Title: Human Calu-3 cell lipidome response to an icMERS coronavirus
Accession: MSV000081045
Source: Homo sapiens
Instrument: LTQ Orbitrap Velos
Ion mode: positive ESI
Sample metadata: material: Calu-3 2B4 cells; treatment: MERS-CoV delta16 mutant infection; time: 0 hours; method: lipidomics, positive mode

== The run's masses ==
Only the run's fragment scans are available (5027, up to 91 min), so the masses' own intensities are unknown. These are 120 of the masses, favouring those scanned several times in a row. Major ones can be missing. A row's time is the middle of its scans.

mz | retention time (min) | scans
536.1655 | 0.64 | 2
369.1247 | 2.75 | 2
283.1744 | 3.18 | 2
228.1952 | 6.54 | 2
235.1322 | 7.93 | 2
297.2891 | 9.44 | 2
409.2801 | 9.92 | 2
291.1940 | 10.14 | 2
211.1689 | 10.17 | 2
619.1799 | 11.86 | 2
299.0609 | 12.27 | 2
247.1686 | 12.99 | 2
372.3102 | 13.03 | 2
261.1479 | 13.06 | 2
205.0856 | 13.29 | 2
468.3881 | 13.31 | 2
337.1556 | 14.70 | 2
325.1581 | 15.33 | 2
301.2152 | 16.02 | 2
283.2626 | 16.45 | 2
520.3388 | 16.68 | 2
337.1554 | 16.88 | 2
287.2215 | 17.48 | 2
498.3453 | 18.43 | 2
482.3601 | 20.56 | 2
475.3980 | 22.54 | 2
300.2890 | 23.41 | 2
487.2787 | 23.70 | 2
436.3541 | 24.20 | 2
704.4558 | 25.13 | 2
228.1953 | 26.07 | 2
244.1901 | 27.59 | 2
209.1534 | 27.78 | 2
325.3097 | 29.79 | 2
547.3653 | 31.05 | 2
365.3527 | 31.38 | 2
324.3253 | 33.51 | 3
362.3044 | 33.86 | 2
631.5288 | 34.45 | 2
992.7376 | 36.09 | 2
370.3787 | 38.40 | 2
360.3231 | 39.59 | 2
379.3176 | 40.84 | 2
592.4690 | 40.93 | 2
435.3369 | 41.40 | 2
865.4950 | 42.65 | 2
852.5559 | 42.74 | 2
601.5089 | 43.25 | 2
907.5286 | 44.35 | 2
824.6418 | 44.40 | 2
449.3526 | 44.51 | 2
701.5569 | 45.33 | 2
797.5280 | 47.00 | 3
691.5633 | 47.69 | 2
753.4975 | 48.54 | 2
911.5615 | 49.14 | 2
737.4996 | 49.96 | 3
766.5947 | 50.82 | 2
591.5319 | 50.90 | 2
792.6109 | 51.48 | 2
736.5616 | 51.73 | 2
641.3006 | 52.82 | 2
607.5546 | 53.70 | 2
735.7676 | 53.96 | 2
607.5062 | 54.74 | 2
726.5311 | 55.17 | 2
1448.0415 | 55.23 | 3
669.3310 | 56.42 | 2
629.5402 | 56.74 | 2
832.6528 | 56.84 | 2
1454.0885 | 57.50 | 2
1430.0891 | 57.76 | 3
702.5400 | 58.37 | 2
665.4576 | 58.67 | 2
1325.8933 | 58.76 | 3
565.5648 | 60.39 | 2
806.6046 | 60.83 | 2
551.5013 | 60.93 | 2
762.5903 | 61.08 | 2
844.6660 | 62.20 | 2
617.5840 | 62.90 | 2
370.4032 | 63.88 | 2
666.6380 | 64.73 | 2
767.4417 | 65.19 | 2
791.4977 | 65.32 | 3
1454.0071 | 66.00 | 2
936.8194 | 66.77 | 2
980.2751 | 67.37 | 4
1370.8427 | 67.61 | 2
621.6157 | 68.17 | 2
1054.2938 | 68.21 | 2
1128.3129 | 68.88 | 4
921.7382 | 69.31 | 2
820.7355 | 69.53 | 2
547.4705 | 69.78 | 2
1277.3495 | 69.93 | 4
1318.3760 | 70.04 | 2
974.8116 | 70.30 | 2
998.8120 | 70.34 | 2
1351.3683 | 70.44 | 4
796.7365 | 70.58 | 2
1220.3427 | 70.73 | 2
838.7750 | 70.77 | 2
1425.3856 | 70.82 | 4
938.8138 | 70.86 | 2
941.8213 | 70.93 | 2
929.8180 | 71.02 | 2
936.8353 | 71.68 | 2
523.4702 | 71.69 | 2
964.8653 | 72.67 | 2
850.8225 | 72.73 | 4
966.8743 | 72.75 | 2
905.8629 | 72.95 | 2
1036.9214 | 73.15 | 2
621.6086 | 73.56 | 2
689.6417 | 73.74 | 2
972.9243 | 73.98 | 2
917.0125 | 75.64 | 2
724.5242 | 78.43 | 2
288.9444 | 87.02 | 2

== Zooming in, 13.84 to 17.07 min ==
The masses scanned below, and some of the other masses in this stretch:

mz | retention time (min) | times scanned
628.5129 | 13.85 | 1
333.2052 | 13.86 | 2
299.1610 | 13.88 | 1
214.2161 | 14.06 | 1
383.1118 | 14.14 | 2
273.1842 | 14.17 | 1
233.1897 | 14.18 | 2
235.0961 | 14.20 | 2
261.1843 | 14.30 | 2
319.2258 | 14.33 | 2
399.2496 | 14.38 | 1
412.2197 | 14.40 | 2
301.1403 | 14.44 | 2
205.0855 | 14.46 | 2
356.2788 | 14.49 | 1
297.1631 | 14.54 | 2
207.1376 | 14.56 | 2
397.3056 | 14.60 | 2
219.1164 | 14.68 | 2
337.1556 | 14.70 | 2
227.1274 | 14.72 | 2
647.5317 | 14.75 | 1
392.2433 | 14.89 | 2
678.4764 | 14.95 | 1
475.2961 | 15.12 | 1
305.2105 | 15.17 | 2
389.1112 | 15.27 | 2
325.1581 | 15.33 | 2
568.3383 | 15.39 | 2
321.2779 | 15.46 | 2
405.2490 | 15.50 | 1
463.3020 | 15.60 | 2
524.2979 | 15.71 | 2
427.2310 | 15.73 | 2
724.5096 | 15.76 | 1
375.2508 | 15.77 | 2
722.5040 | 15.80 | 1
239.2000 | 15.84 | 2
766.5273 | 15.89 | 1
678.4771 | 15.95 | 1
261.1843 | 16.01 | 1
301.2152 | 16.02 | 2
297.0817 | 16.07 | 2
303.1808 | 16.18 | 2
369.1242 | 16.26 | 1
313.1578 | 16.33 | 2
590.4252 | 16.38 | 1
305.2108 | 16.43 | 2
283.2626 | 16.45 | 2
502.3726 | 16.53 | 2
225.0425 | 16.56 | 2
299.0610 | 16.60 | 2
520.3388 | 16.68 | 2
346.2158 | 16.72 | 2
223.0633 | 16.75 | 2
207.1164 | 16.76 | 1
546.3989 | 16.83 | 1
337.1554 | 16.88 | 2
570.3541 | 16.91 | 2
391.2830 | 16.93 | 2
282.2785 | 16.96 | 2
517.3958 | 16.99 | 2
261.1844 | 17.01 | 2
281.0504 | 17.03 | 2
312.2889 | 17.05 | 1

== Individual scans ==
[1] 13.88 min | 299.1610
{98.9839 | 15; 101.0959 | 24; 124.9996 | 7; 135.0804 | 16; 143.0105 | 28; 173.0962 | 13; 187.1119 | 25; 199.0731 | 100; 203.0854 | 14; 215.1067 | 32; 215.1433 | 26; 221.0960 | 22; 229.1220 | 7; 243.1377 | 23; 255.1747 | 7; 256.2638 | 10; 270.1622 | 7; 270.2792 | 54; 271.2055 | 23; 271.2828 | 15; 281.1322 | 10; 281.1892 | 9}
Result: Best ion formula, uncertain: C17H24NaO3+. This ion alone may not settle the call.
Peaks: m/z 243.1377 C16H19O2+; m/z 229.1220 C15H17O2+; m/z 215.1433 C15H19O+ (C2H5NaO2 lost); m/z 215.1067 C14H15O2+; m/z 199.0731 C11H12NaO2+ (C6H12O lost); m/z 187.1119 C13H15O+ (C4H9NaO2 lost); m/z 173.0962 C12H13O+ (C5H11NaO2 lost); m/z 143.0105 C7H4NaO2+ (C10H20O lost); m/z 135.0804 C9H11O+ (C8H13NaO2 lost); m/z 101.0959 C6H13O+ (C11H11NaO2 lost)

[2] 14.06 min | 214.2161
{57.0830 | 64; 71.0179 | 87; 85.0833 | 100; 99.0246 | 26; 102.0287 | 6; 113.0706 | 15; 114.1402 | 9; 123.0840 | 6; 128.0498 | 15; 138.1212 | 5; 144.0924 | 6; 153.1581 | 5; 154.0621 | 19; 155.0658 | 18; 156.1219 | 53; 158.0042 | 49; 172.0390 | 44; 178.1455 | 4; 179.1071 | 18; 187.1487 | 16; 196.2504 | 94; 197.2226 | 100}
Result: Unassigned.

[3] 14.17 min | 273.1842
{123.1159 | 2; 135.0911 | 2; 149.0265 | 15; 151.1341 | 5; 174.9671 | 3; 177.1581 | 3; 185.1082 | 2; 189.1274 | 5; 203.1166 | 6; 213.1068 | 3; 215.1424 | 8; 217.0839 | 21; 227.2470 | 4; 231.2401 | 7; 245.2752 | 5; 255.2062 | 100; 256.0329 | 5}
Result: Best ion formula, uncertain: C18H25O2+. This ion alone may not settle the call. Some main peaks are unassigned, so the spectrum may be mixed.

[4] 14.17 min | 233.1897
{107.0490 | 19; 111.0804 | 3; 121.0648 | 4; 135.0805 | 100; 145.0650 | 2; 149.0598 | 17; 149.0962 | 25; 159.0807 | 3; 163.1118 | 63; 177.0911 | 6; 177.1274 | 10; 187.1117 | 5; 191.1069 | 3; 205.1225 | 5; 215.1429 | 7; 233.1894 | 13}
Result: The ion is C16H25O+.
Peaks: m/z 233.1894 C16H25O+ precursor; m/z 177.1274 C12H17O+ (C4H8 lost); m/z 163.1118 C11H15O+ (C5H10 lost); m/z 149.0962 C10H13O+ (C6H12 lost); m/z 135.0805 C9H11O+ (C7H14 lost); m/z 107.0490 C7H7O+ (C9H18 lost)

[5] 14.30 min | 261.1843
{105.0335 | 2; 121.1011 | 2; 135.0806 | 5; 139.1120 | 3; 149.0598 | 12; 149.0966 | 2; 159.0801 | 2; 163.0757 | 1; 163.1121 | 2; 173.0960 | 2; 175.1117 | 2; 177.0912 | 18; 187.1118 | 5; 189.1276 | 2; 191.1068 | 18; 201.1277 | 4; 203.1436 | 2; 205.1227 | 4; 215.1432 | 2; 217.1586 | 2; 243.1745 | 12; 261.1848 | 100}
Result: The ion is C17H25O2+.
Peaks: m/z 261.1848 C17H25O2+ precursor; m/z 243.1745 C17H23O+ (H2O lost); m/z 217.1586 C15H21O+ (C2H4O lost); m/z 215.1432 C15H19O+ (C2H6O lost); m/z 205.1227 C13H17O2+ (C4H8 lost); m/z 203.1436 C14H19O+ (C3H6O lost); m/z 201.1277 C14H17O+ (C3H8O lost); m/z 191.1068 C12H15O2+ (C5H10 lost); m/z 189.1276 C13H17O+ (C4H8O lost); m/z 187.1118 C13H15O+ (C4H10O lost); m/z 177.0912 C11H13O2+ (C6H12 lost); m/z 175.1117 C12H15O+ (C5H10O lost); m/z 173.0960 C12H13O+ (C5H12O lost); m/z 163.1121 C11H15O+ (C6H10O lost); m/z 163.0757 C10H11O2+ (C7H14 lost); m/z 159.0801 C11H11O+ (C6H14O lost); m/z 149.0966 C10H13O+ (C7H12O lost); m/z 149.0598 C9H9O2+ (C8H16 lost); m/z 139.1120 C9H15O+ (C8H10O lost); m/z 135.0806 C9H11O+ (C8H14O lost); m/z 121.1011 C9H13+ (C8H12O2 lost); m/z 105.0335 C7H5O+ (C10H20O lost)

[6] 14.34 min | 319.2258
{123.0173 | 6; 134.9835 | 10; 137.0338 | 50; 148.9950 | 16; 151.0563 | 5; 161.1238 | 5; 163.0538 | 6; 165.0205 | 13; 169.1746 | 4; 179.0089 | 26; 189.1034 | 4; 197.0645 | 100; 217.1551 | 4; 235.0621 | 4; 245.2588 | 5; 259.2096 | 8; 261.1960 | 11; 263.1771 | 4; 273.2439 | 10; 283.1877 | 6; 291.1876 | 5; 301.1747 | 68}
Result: The ion is C20H31O3+. This scan alone may not settle the call. Some main peaks are unassigned, so the spectrum may be mixed.

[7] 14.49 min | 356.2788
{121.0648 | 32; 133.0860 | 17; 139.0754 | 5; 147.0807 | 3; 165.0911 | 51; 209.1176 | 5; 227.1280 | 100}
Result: The ion is C20H38NO4+.
Peaks: m/z 227.1280 C12H19O4+ (C8H19N lost); m/z 165.0911 C10H13O2+; m/z 139.0754 C8H11O2+; m/z 121.0648 C8H9O+

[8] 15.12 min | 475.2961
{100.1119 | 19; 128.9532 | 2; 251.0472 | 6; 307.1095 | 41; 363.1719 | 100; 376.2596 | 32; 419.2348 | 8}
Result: [M+H]+ of C28H43O4P; best candidate, uncertain: bis(2,4-ditert-butylphenyl) hydrogen phosphate, CC(C)(C)c1ccc(OP(=O)(O)Oc2ccc(C(C)(C)C)cc2C(C)(C)C)c(C(C)(C)C)c1. This scan alone may not settle the call.
Peaks: m/z 419.2348 C24H36O4P+ (C4H8 lost); m/z 363.1719 C20H28O4P+ (C8H16 lost); m/z 307.1095 C16H20O4P+ (C12H24 lost); m/z 251.0472 C12H12O4P+
Chance of each structure for C28H43O4P [M+H]+: bis(2,4-ditert-butylphenyl) hydrogen phosphate, CC(C)(C)c1ccc(OP(=O)(O)Oc2ccc(C(C)(C)C)cc2C(C)(C)C)c(C(C)(C)C)c1, p=0.54; other, p=0.46

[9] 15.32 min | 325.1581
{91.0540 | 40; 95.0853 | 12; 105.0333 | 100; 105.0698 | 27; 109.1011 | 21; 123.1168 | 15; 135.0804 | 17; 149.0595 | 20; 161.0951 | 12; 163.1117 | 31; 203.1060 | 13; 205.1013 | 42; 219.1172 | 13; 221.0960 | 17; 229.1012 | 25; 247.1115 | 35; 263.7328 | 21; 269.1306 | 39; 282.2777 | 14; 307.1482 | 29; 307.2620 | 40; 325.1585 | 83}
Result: Best ion formula, uncertain: C24H21O+.
Peaks: m/z 325.1585 C24H21O+ precursor; m/z 307.1482 C24H19+ (H2O lost); m/z 247.1115 C18H15O+ (C6H6 lost); m/z 229.1012 C18H13+ (C6H8O lost); m/z 221.0960 C16H13O+ (C8H8 lost); m/z 219.1172 C17H15+ (C7H6O lost); m/z 205.1013 C16H13+ (C8H8O lost); m/z 135.0804 C9H11O+ (C15H10 lost); m/z 109.1011 C8H13+; m/z 105.0698 C8H9+; m/z 105.0333 C7H5O+; m/z 95.0853 C7H11+; m/z 91.0540 C7H7+

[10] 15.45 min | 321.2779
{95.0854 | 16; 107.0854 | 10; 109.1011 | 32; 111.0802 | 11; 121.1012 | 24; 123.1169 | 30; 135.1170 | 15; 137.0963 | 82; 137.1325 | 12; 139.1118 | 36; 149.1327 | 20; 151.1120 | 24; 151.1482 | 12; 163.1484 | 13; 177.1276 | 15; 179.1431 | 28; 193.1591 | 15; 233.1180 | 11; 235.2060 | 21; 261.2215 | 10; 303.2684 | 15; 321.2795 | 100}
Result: Likely formula C21H36O2 ([M+H]+, ion C21H37O2+).
Peaks: m/z 321.2795 C21H37O2+ precursor; m/z 303.2684 C21H35O+ (H2O lost); m/z 261.2215 C18H29O+ (C3H8O lost); m/z 235.2060 C16H27O+ (C5H10O lost); m/z 193.1591 C13H21O+ (C8H16O lost); m/z 179.1431 C12H19O+ (C9H18O lost); m/z 177.1276 C12H17O+ (C9H20O lost); m/z 163.1484 C12H19+ (C9H18O2 lost); m/z 151.1482 C11H19+ (C10H18O2 lost); m/z 151.1120 C10H15O+ (C11H22O lost); m/z 149.1327 C11H17+ (C10H20O2 lost); m/z 139.1118 C9H15O+ (C12H22O lost); m/z 137.1325 C10H17+ (C11H20O2 lost); m/z 137.0963 C9H13O+ (C12H24O lost); m/z 135.1170 C10H15+ (C11H22O2 lost); m/z 123.1169 C9H15+ (C12H22O2 lost); m/z 121.1012 C9H13+; m/z 111.0802 C7H11O+; m/z 109.1011 C8H13+; m/z 107.0854 C8H11+; m/z 95.0854 C7H11+

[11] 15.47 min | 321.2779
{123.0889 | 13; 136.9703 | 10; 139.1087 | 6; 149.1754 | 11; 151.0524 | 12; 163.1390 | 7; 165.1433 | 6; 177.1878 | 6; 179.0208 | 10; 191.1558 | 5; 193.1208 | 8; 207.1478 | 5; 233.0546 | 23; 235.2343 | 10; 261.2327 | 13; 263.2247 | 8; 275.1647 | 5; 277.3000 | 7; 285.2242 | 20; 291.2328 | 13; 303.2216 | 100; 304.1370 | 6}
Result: The ion is C21H37O2+. This scan alone may not settle the call. Some main peaks are unassigned, so the spectrum may be mixed.

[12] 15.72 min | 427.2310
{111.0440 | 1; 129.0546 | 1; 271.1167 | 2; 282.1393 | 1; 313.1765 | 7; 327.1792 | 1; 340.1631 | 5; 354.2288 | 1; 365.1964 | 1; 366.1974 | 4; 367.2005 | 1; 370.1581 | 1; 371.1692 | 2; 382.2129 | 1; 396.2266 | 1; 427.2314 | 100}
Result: Neutral losses: C4H8 to 371.1692. By mass alone: 129.0546 C6H9O3+, 111.0440 C6H7O2+.

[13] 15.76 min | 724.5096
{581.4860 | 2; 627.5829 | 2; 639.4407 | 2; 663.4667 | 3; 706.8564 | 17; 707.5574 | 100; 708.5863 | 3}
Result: Best ion formula, uncertain: C37H72NO12+. What was isolated is the M+2 isotope of that ion.

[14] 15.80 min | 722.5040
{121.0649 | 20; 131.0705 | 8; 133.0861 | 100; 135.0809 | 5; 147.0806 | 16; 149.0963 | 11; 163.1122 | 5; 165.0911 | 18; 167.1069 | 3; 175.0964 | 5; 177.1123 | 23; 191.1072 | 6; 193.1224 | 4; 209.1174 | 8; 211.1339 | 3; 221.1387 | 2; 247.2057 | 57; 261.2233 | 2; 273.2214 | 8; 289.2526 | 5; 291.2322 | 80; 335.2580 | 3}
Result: [M+NH4]+ of C37H68O12; a weak lead is CCCCCCCCCc1ccc(OCCOCCOCCOCCOCCOCCOCCOCCOCCOCCOCCO)cc1 or something close to it. Class: Phenol ethers.
Peaks: m/z 291.2322 C19H31O2+; m/z 289.2526 C20H33O+; m/z 273.2214 C19H29O+; m/z 247.2057 C17H27O+; m/z 209.1174 C12H17O3+; m/z 191.1072 C12H15O2+; m/z 177.1123 C8H17O4+; m/z 175.0964 C8H15O4+; m/z 165.0911 C10H13O2+; m/z 163.1122 C11H15O+; m/z 149.0963 C10H13O+; m/z 147.0806 C10H11O+; m/z 135.0809 C9H11O+; m/z 133.0861 C6H13O3+; m/z 131.0705 C6H11O3+; m/z 121.0649 C8H9O+
Chance of each structure for C37H68O12 [M+NH4]+: CCCCCCCCCc1ccc(OCCOCCOCCOCCOCCOCCOCCOCCOCCOCCOCCO)cc1, p=0.39; CCCCCCC(C)(C)c1ccc(OCCOCCOCCOCCOCCOCCOCCOCCOCCOCCOCCO)cc1, p=0.05; CCC(C)CCC(CC)c1ccc(OCCOCCOCCOCCOCCOCCOCCOCCOCCOCCOCCO)cc1, p=0.05; CCCCCC(C)(CC)c1ccc(OCCOCCOCCOCCOCCOCCOCCOCCOCCOCCOCCO)cc1, p=0.04; other, p=0.47

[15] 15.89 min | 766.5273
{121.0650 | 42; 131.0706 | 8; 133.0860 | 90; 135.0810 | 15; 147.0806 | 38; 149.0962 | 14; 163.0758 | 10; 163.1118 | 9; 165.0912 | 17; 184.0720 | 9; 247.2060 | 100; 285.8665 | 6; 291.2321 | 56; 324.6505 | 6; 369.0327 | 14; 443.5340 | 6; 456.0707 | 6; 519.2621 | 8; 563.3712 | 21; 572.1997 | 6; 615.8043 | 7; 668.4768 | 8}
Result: Likely formula C39H72O13 ([M+NH4]+, ion C39H76NO13+).
Peaks: m/z 668.4768 C37H66NO9+; m/z 291.2321 C19H31O2+; m/z 247.2060 C17H27O+; m/z 165.0912 C10H13O2+; m/z 163.1118 C11H15O+; m/z 163.0758 C10H11O2+; m/z 149.0962 C10H13O+; m/z 147.0806 C10H11O+; m/z 135.0810 C9H11O+; m/z 133.0860 C6H13O3+; m/z 131.0706 C6H11O3+; m/z 121.0650 C8H9O+
Chance of each structure for C39H72O13 [M+NH4]+: CCCCCCCCCc1ccc(OCCOCCOCCOCCOCCOCCOCCOCCOCCOCCOCCOCCO)cc1, p=0.39; other, p=0.61

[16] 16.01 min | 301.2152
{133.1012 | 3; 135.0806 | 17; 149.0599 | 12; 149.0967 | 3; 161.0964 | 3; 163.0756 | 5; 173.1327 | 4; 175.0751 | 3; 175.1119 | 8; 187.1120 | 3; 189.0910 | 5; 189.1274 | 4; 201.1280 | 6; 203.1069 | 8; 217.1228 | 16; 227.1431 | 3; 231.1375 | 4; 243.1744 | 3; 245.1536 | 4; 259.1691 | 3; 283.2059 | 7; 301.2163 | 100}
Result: The ion is C20H29O2+.
Peaks: m/z 301.2163 C20H29O2+ precursor; m/z 283.2059 C20H27O+ (H2O lost); m/z 259.1691 C17H23O2+ (C3H6 lost); m/z 245.1536 C16H21O2+ (C4H8 lost); m/z 243.1744 C17H23O+ (C3H6O lost); m/z 231.1375 C15H19O2+ (C5H10 lost); m/z 227.1431 C16H19O+ (C4H10O lost); m/z 217.1228 C14H17O2+ (C6H12 lost); m/z 203.1069 C13H15O2+ (C7H14 lost); m/z 201.1280 C14H17O+ (C6H12O lost); m/z 189.1274 C13H17O+ (C7H12O lost); m/z 189.0910 C12H13O2+ (C8H16 lost); m/z 187.1120 C13H15O+ (C7H14O lost); m/z 175.1119 C12H15O+ (C8H14O lost); m/z 175.0751 C11H11O2+ (C9H18 lost); m/z 173.1327 C13H17+ (C7H12O2 lost); m/z 163.0756 C10H11O2+ (C10H18 lost); m/z 161.0964 C11H13O+ (C9H16O lost); m/z 149.0967 C10H13O+ (C10H16O lost); m/z 149.0599 C9H9O2+ (C11H20 lost); m/z 135.0806 C9H11O+ (C11H18O lost); m/z 133.1012 C10H13+ (C10H16O2 lost)

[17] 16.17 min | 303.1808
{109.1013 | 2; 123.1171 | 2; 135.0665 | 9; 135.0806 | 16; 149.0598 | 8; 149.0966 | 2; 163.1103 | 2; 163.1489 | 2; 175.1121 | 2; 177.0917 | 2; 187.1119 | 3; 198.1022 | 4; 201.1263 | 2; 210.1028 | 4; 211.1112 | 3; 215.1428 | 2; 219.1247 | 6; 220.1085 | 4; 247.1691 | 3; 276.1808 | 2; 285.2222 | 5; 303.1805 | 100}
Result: By mass alone: 163.1489 C12H19+, 135.0665 C6H7N4+, 123.1171 C9H15+, 109.1013 C8H13+. Ranked ion formulas (unconfirmed): C16H23N4O2+ 0.49.

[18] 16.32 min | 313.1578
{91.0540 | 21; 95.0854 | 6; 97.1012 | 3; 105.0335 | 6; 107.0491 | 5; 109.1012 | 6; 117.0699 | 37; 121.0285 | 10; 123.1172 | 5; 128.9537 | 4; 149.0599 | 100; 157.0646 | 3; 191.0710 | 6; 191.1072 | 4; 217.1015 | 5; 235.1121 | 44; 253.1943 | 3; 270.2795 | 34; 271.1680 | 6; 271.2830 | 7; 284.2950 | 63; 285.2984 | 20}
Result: Best ion formula, uncertain: C23H21O+. The call may need more than this one scan. Some main peaks are unassigned, so the spectrum may be mixed.

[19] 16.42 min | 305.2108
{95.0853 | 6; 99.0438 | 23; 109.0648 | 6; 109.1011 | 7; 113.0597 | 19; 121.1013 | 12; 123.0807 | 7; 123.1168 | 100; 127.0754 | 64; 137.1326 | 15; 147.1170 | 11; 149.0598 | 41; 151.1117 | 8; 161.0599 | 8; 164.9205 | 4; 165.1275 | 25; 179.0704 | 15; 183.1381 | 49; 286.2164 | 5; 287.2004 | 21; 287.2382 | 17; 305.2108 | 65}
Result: The ion is C19H29O3+.
Peaks: m/z 305.2108 C19H29O3+ precursor; m/z 287.2004 C19H27O2+ (H2O lost); m/z 183.1381 C11H19O2+ (C8H10O lost); m/z 179.0704 C10H11O3+ (C9H18 lost); m/z 165.1275 C11H17O+ (C8H12O2 lost); m/z 161.0599 C10H9O2+ (C9H20O lost); m/z 151.1117 C10H15O+ (C9H14O2 lost); m/z 149.0598 C9H9O2+ (C10H20O lost); m/z 147.1170 C11H15+ (C8H14O3 lost); m/z 137.1326 C10H17+ (C9H12O3 lost); m/z 127.0754 C7H11O2+ (C12H18O lost); m/z 123.1168 C9H15+ (C10H14O3 lost); m/z 123.0807 C8H11O+ (C11H18O2 lost); m/z 121.1013 C9H13+ (C10H16O3 lost); m/z 113.0597 C6H9O2+ (C13H20O lost); m/z 109.1011 C8H13+ (C11H16O3 lost); m/z 109.0648 C7H9O+ (C12H20O2 lost); m/z 99.0438 C5H7O2+; m/z 95.0853 C7H11+

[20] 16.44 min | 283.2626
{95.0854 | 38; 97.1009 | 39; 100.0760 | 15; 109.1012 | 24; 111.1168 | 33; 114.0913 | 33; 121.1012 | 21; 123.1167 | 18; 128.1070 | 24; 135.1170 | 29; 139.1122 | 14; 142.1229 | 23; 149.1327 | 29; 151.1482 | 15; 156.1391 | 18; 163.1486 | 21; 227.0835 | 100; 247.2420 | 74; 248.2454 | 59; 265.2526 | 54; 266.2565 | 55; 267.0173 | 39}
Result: Likely formula C18H34O2 ([M+H]+, ion C18H35O2+).
Peaks: m/z 265.2526 C18H33O+ (H2O lost); m/z 247.2420 C18H31+ (2 H2O lost); m/z 151.1482 C11H19+ (C7H16O2 lost); m/z 149.1327 C11H17+; m/z 139.1122 C9H15O+ (C9H20O lost); m/z 135.1170 C10H15+; m/z 123.1167 C9H15+ (C9H20O2 lost); m/z 121.1012 C9H13+; m/z 111.1168 C8H15+ (C10H20O2 lost); m/z 109.1012 C8H13+ (C10H22O2 lost); m/z 97.1009 C7H13+ (C11H22O2 lost); m/z 95.0854 C7H11+ (C11H24O2 lost)

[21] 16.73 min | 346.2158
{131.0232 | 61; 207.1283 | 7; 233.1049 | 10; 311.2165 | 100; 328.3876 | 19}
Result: Best ion formula, uncertain: C24H28NO+. This scan alone may not settle the call. Some main peaks are unassigned, so the spectrum may be mixed.

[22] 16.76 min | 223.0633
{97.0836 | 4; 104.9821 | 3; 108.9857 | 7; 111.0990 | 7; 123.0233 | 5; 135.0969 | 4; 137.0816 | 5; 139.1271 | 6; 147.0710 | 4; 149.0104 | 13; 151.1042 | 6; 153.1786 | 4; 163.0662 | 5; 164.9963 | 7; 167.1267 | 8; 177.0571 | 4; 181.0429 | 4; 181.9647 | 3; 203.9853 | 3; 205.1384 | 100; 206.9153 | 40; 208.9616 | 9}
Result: Reads as siloxane background ion. This scan alone may not settle the call.

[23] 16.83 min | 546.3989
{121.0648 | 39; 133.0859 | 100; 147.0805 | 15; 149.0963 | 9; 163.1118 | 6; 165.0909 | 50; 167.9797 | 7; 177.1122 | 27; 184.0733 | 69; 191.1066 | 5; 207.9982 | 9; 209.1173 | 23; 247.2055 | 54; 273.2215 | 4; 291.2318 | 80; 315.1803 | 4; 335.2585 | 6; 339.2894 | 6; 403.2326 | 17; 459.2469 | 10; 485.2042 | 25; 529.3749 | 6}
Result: By mass alone: 163.1118 C11H15O+, 149.0963 C10H13O+, 133.0859 C6H13O3+, 121.0648 C8H9O+. Commonly read as 133.0859 (polyethylene glycol unit), though other structures fit.

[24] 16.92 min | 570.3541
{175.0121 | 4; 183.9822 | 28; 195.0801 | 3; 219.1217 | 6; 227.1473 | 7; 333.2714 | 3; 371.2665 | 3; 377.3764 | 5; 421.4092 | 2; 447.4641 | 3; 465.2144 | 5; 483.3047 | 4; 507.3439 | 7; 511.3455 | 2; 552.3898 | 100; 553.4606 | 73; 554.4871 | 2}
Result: The ion is C30H53NO7P+. This scan alone may not settle the call. Some main peaks are unassigned, so the spectrum may be mixed.

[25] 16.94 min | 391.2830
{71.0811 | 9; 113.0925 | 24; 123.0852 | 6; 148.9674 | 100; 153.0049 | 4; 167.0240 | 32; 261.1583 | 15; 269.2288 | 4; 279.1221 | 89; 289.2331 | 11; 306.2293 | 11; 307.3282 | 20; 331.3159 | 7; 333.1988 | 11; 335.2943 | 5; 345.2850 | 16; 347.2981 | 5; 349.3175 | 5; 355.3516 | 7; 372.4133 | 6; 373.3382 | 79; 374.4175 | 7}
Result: Best ion formula, uncertain: C24H39O4+. Some main peaks are unassigned, so the spectrum may be mixed.

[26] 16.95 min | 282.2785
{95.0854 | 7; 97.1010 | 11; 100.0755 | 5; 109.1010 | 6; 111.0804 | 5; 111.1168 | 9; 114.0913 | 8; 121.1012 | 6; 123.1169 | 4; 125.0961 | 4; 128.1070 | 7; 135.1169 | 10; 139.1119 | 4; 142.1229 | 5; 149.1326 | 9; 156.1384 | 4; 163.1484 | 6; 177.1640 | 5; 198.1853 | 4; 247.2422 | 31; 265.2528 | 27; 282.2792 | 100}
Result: Tentatively the lipid FA 18:1 amide (C18H35NO, [M+H]+).
Peaks: m/z 282.2792 C18H36NO+ precursor; m/z 265.2528 C18H33O+ (NH3 lost); m/z 247.2422 C18H31+ (H2O + NH3 lost); m/z 198.1853 C12H24NO+ (C6H12 lost); m/z 156.1384 C9H18NO+ (C9H18 lost); m/z 149.1326 C11H17+; m/z 142.1229 C8H16NO+ (C10H20 lost); m/z 139.1119 C9H15O+ (C9H21N lost); m/z 135.1169 C10H15+; m/z 128.1070 C7H14NO+ (C11H22 lost); m/z 125.0961 C8H13O+ (C10H23N lost); m/z 123.1169 C9H15+ (C9H21NO lost); m/z 121.1012 C9H13+; m/z 114.0913 C6H12NO+ (C12H24 lost); m/z 111.1168 C8H15+ (C10H21NO lost); m/z 111.0804 C7H11O+ (C11H25N lost); m/z 109.1010 C8H13+ (C10H23NO lost); m/z 100.0755 C5H10NO+ (C13H26 lost); m/z 97.1010 C7H13+ (C11H23NO lost); m/z 95.0854 C7H11+ (C11H25NO lost)

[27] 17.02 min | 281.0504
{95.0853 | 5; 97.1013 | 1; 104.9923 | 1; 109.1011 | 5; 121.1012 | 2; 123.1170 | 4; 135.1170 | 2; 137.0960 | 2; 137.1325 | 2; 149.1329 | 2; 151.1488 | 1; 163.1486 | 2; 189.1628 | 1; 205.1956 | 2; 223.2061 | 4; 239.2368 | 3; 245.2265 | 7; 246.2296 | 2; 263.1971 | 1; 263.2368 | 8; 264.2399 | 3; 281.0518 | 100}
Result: No annotation.

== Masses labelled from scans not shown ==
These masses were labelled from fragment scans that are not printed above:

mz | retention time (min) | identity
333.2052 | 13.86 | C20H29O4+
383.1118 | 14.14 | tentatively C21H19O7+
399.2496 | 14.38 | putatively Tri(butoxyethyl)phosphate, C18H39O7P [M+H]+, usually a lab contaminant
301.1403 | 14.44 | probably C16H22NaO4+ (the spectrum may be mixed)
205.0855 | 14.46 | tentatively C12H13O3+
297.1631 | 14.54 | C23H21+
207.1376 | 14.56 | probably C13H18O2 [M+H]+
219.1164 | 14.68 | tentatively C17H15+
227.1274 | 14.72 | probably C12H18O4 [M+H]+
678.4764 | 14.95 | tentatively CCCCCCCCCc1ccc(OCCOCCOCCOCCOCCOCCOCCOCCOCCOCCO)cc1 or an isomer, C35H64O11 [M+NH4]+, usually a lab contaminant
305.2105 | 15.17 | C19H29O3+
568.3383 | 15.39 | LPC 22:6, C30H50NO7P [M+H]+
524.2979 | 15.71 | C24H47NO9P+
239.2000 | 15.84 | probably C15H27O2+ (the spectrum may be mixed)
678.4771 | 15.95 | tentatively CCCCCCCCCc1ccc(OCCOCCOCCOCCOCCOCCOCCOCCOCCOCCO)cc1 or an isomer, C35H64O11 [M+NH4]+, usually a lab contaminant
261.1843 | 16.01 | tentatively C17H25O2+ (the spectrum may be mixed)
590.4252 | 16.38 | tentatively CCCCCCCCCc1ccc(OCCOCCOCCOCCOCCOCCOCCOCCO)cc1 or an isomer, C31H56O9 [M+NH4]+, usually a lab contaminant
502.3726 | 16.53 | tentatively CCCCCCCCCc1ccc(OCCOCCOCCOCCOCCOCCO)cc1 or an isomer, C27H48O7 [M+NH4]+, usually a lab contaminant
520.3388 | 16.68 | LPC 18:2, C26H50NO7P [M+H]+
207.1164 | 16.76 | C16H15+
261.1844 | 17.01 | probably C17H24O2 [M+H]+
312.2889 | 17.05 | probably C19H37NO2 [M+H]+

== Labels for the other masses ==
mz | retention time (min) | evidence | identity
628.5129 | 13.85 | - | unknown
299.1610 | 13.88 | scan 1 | tentatively C17H24NaO3+
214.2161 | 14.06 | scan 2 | unknown
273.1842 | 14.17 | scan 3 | tentatively C18H25O2+ (the spectrum may be mixed)
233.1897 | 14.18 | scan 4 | C16H25O+
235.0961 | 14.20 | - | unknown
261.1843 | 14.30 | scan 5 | C17H25O2+
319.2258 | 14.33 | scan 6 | probably C20H31O3+ (the spectrum may be mixed)
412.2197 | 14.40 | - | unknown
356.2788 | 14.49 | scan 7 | C20H38NO4+
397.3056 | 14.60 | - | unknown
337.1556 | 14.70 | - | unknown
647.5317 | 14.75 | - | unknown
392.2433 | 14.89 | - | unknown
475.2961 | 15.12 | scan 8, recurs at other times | tentatively bis(2,4-ditert-butylphenyl) hydrogen phosphate, C28H43O4P [M+H]+, usually a lab contaminant (perhaps background, or a peak's tail)
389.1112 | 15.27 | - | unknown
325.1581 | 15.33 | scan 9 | tentatively C24H21O+
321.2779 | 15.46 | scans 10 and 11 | probably C21H36O2 [M+H]+
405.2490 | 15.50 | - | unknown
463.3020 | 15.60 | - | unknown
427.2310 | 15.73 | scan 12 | unknown
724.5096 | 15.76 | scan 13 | perhaps an isotope peak of C37H72NO12+
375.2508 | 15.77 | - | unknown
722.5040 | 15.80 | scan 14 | tentatively CCCCCCCCCc1ccc(OCCOCCOCCOCCOCCOCCOCCOCCOCCOCCOCCO)cc1 or an isomer, C37H68O12 [M+NH4]+, usually a lab contaminant
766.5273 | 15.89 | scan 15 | probably C39H72O13 [M+NH4]+
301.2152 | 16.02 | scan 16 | C20H29O2+
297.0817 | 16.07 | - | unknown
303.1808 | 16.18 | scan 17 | unknown
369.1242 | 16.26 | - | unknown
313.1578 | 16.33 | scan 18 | tentatively C23H21O+ (the spectrum may be mixed)
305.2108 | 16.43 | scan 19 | C19H29O3+
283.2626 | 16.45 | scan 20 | probably C18H34O2 [M+H]+
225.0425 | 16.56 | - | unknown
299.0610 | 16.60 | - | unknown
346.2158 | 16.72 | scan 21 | tentatively C24H28NO+ (the spectrum may be mixed)
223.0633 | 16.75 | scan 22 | probably a siloxane background ion
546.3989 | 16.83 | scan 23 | unknown
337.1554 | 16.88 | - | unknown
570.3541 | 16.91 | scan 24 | probably C30H53NO7P+ (the spectrum may be mixed)
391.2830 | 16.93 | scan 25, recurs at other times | tentatively C24H39O4+ (the spectrum may be mixed) (perhaps background, or a peak's tail)
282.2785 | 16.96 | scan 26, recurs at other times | tentatively FA 18:1 amide, C18H35NO [M+H]+, usually a lab contaminant (perhaps background, or a peak's tail)
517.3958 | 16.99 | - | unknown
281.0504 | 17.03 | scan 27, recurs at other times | unknown (perhaps background, or a peak's tail)